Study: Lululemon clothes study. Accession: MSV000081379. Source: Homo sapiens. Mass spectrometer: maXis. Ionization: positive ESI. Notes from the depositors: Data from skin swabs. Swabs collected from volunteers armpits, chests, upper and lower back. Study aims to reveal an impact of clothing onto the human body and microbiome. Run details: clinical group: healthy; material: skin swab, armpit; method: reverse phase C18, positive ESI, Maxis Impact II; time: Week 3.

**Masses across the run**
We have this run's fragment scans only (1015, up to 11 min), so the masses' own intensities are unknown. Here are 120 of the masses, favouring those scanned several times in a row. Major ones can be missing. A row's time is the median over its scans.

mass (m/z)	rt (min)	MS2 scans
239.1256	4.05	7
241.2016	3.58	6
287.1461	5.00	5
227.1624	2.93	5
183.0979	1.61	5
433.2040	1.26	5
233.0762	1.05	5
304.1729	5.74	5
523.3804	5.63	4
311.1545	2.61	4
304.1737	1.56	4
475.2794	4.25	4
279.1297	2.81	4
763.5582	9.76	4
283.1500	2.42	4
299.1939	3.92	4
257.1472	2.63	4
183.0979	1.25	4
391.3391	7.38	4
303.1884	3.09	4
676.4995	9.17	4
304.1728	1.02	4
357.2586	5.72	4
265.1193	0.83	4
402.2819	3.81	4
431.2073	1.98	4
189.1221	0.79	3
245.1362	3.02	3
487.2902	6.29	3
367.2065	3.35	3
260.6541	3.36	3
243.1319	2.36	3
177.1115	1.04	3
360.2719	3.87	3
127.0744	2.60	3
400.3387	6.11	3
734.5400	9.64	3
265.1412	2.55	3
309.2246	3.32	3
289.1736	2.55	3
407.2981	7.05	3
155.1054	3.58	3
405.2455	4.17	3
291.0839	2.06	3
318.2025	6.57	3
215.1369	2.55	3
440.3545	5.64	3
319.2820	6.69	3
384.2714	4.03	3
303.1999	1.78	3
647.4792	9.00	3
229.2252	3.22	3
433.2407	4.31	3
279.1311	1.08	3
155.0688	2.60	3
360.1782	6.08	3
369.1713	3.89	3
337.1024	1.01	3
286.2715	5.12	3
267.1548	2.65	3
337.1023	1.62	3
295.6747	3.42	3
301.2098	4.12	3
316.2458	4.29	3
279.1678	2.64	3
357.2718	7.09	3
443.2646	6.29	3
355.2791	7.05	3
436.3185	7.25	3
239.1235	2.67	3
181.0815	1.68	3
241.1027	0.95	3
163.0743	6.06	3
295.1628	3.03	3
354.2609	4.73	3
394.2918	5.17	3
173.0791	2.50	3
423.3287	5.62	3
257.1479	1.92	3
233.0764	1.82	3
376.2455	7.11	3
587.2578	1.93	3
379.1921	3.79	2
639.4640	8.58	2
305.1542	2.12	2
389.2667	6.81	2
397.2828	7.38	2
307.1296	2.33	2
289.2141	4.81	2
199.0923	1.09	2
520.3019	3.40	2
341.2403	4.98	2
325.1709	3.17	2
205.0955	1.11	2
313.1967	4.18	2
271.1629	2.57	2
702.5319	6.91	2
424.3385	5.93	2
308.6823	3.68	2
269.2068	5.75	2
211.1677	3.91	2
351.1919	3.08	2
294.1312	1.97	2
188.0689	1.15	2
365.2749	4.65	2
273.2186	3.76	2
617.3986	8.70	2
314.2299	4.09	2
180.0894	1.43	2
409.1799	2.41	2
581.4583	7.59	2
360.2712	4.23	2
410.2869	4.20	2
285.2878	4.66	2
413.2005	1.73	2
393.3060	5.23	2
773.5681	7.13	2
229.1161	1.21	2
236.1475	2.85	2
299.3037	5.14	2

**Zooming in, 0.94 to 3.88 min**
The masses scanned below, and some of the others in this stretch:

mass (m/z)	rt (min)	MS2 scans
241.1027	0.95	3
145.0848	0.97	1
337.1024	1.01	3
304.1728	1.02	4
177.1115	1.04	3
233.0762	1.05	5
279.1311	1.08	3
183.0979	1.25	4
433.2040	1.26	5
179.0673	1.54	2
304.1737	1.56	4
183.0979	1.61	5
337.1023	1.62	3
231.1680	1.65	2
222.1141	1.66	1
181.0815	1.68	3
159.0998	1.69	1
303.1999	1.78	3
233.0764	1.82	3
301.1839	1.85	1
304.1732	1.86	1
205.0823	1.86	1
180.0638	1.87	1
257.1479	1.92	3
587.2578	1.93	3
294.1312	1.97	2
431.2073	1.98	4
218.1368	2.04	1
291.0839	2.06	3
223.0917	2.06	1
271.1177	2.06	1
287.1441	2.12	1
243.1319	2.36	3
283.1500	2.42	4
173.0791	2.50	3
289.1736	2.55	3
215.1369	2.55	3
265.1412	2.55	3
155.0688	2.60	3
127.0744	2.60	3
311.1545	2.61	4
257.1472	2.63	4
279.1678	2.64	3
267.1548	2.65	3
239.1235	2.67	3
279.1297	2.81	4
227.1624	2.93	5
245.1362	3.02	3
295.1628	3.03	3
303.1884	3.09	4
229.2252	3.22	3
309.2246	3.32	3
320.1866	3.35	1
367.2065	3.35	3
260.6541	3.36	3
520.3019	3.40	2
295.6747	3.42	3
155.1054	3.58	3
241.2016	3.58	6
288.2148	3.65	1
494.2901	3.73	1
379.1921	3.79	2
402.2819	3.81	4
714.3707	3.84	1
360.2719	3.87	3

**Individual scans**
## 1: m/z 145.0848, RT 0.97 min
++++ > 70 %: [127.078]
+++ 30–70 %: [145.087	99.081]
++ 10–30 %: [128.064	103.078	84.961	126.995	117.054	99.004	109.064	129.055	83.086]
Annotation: Tentative composition C7H13O3+.

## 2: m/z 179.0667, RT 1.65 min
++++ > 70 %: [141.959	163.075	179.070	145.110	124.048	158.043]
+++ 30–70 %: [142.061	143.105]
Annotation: Tentative composition C8H12NaO3+. Another ion of the same compound would help confirm this. Some main peaks are unassigned, so the spectrum may be mixed.

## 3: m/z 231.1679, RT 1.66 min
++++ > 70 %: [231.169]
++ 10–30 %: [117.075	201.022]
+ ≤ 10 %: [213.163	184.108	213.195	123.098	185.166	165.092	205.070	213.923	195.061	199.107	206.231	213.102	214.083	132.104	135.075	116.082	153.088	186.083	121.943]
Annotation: Tentative composition C11H23N2O3+. This scan alone may not settle the call.

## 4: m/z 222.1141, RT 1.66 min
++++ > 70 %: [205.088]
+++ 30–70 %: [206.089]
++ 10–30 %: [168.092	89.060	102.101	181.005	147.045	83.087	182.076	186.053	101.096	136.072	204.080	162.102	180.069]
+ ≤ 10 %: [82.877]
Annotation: Precursor loses NH3 to 205.088, C3H6 to 180.069. By mass alone: 89.060 C4H9O2+, 83.087 C6H11+. No confident formula. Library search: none.

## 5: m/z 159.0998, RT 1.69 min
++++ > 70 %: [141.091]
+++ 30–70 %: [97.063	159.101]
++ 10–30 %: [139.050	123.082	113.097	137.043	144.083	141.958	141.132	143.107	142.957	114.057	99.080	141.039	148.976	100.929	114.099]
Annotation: Tentative composition C8H15O3+.

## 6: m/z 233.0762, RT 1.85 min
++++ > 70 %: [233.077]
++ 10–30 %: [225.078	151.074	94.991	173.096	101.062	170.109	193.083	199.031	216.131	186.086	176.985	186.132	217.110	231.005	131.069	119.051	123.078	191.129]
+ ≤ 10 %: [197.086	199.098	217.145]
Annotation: Tentative composition C11H14NaO4+. Another ion of the same compound would help confirm this.

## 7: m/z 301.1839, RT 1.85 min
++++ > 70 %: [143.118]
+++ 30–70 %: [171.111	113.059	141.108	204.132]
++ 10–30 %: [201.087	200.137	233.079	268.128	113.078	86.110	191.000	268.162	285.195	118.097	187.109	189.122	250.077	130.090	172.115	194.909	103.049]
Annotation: By mass alone: 118.097 C4H12N3O+. No confident formula. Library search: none.

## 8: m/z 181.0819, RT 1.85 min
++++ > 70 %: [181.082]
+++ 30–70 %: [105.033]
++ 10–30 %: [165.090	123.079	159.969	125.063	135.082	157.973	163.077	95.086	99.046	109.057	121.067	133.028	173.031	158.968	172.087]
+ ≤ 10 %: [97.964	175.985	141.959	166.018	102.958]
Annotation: Tentative composition C8H14NaO3+. Another ion of the same compound would help confirm this.

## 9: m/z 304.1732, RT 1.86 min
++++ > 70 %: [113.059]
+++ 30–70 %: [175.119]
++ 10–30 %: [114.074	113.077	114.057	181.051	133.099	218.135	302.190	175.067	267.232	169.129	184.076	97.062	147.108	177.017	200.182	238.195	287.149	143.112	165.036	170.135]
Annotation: Precursor loses NH3 to 287.149. By mass alone: 114.057 C5H8NO2+. No confident formula. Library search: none.

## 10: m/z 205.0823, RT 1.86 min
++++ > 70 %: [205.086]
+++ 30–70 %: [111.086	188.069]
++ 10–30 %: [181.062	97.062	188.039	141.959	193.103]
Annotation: Tentative composition C10H14NaO3+. Another ion of the same compound would help confirm this.

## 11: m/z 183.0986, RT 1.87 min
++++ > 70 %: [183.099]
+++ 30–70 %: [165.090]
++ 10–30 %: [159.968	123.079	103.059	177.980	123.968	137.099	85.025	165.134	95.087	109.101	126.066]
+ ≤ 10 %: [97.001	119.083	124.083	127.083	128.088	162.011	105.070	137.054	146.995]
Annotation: Tentative composition C6H11N6O+. This scan alone may not settle the call.

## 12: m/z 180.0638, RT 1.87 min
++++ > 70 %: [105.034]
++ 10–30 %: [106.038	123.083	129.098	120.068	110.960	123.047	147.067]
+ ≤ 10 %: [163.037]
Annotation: Composition C9H10NO3+; not identified further. This scan alone may not settle the call. Estimated probability 0.94.
Peak formulas, by exact mass:
m/z 105.034 C7H5O+ loss of C2H5NO2

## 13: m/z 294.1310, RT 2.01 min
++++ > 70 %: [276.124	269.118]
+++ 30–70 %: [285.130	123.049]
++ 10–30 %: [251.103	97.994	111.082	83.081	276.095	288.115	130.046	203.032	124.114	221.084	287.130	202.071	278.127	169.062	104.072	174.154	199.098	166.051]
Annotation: Tentative composition C15H20NO5+. This scan alone may not settle the call. Some main peaks are unassigned, so the spectrum may be mixed.

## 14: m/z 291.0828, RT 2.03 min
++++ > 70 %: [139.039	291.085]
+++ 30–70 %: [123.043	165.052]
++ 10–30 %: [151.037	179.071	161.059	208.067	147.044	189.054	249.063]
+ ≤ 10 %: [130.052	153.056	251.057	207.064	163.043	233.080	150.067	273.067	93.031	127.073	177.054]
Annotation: Composition C15H15O6+; not identified further. This scan alone may not settle the call. Estimated probability 0.94.
Possible structures for C15H14O6 [M+H]+ (probability):
epicatechin, Oc1cc(O)c2c(c1)OC(c1ccc(O)c(O)c1)C(O)C2: 20%
3`,4,4`,5,7-Pentahydroxyflavan, Oc1cc(O)c2c(c1)OC(c1ccc(O)c(O)c1)CC2O: 4%
2-(2,3-dihydroxyphenyl)-3,4-dihydro-2H-chromene-3,5,7-triol, Oc1cc(O)c2c(c1)OC(c1cccc(O)c1O)C(O)C2: 3%
not listed: 73%
Peak formulas, by exact mass:
m/z 123.043 C7H7O2+
m/z 139.039 C7H7O3+
m/z 147.044 C9H7O2+
m/z 153.056 C8H9O3+
m/z 161.059 C10H9O2+
m/z 177.054 C10H9O3+
m/z 179.071 C10H11O3+
m/z 189.054 C11H9O3+
m/z 207.064 C11H11O4+ loss of C4H4O2
m/z 233.080 C13H13O4+ loss of C2H2O2
m/z 251.057 C12H11O6+ loss of C3H4
m/z 291.085 C15H15O6+ (precursor)

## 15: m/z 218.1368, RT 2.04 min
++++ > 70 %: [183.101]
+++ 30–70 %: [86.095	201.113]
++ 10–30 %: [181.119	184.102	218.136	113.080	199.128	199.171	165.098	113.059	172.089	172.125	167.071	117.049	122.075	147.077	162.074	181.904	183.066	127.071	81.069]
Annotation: Tentative composition C10H20NO4+.

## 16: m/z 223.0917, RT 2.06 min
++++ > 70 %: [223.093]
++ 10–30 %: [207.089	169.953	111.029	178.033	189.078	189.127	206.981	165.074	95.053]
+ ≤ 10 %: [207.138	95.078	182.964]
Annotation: Tentative composition C10H16NaO4+. This scan alone may not settle the call. Some main peaks are unassigned, so the spectrum may be mixed.

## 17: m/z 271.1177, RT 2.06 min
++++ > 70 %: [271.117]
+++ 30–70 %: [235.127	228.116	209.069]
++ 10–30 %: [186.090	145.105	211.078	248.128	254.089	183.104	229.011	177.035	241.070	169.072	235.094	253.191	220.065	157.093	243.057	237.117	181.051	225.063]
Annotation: Tentative composition C13H19O6+. This spectrum alone may not be enough to confirm it. Some main peaks are unassigned, so the spectrum may be mixed.

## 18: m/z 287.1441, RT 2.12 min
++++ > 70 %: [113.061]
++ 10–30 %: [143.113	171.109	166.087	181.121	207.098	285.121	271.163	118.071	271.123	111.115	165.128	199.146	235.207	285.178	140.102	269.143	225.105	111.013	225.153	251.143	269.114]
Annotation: By mass alone: 111.115 C8H15+. No confident formula. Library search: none.

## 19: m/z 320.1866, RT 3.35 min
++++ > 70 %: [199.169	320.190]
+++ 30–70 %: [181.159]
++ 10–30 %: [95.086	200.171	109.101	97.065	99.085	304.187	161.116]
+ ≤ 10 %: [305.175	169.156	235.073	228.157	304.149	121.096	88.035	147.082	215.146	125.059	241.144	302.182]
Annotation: Formula candidates: C18H26NO4+ 0.60; C15H30NO4S+ 0.19. Under C18H26NO4+: fragment formulas: 241.144 C13H21O4+, 228.157 C12H22NO3+, 215.146 C15H19O+, 199.169 C12H23O2+, 181.159 C12H21O+, 161.116 C8H17O3+, 147.082 C10H11O+, 125.059 C7H9O2+, 109.101 C8H13+, 97.065 C6H9O+, 95.086 C7H11+. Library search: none.

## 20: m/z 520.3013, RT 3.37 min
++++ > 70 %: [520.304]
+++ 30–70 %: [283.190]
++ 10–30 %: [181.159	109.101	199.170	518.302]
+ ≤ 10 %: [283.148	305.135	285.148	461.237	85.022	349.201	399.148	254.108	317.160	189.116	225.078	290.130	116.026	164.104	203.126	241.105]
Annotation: No confident formula. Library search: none.

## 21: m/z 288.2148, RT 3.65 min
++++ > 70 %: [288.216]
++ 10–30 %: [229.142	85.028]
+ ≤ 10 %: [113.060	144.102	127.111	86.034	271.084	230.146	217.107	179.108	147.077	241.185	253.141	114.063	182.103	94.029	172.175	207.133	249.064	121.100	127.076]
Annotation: Composition C15H30NO4+; not identified further. Estimated probability 0.97. Likely class: Fatty Acyls.
Peak formulas, by exact mass:
m/z 85.028 C4H5O2+
m/z 94.029 C5H4NO+
m/z 113.060 C6H9O2+
m/z 121.100 C9H13+
m/z 127.076 C7H11O2+
m/z 127.111 C8H15O+
m/z 144.102 C7H14NO2+
m/z 229.142 C12H21O4+ loss of C3H9N
m/z 288.216 C15H30NO4+ (precursor)

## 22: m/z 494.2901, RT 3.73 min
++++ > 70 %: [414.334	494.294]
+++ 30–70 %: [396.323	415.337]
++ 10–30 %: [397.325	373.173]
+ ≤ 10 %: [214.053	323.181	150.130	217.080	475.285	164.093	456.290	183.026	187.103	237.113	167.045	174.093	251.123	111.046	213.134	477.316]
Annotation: Precursor loses SO3 to 414.334. By mass alone: 111.046 C6H7O2+. No confident formula. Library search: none.

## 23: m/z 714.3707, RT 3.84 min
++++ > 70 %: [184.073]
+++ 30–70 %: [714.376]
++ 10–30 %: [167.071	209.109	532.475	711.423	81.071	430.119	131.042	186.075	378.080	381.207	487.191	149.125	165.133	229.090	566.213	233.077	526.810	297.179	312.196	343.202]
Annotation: Formula only (level 4): C38H45F2N9O3, [M+H]+.
Peak formulas, by exact mass:
m/z 81.071 C6H9+
m/z 131.042 C5H5F2N2+
m/z 714.376 C38H46F2N9O3+ (precursor)

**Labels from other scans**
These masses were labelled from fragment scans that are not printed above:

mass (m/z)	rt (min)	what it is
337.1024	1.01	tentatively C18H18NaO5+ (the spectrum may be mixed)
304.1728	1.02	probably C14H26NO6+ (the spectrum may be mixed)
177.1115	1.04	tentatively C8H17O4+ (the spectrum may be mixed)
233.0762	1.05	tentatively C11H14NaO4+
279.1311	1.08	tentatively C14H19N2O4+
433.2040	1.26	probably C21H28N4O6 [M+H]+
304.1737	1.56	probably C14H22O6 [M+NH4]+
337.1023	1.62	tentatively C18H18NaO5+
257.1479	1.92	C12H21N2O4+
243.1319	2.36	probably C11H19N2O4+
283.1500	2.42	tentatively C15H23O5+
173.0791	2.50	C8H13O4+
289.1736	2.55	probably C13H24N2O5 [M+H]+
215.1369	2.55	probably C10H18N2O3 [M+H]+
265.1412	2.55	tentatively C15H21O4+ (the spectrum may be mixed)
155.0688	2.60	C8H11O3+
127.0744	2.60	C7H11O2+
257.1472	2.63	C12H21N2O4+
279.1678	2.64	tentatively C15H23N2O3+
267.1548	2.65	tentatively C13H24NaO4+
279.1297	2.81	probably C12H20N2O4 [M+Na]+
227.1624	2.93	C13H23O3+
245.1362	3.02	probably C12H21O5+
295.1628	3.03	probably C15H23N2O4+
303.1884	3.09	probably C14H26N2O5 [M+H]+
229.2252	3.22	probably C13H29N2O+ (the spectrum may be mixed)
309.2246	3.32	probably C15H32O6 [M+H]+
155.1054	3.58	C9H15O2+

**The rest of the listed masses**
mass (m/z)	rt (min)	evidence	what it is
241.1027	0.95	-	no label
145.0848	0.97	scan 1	tentatively C7H13O3+
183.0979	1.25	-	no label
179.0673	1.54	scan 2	tentatively C8H12NaO3+ (the spectrum may be mixed)
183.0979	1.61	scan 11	tentatively C6H11N6O+
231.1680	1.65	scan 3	tentatively C11H23N2O3+
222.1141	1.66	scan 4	no label
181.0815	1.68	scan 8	tentatively C8H14NaO3+
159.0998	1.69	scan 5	tentatively C8H15O3+
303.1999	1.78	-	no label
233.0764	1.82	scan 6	tentatively C11H14NaO4+
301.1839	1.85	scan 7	no label
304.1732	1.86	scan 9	no label
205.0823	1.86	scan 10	tentatively C10H14NaO3+
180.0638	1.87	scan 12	probably C9H10NO3+
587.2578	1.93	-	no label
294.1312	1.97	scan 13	tentatively C15H20NO5+ (the spectrum may be mixed)
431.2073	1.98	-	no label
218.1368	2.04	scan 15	tentatively C10H20NO4+
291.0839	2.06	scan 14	probably C15H15O6+
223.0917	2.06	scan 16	tentatively C10H16NaO4+ (the spectrum may be mixed)
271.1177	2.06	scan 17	tentatively C13H19O6+ (the spectrum may be mixed)
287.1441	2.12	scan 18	no label
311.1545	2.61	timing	probably [M+Na]+ of the molecule that gives 289.1736 (C13H24N2O5)
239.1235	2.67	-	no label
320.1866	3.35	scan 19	no label
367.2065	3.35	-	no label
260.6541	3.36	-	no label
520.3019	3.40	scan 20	no label
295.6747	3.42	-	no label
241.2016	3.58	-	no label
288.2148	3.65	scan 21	C15H30NO4+
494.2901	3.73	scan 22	no label
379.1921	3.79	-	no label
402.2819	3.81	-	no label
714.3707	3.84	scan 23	probably C38H45F2N9O3 [M+H]+
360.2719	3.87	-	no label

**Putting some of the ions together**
- At 2.55 min, 2 masses probably come from one molecule, C13H24N2O5: 289.1736 [M+H]+ and 311.1545 [M+Na]+.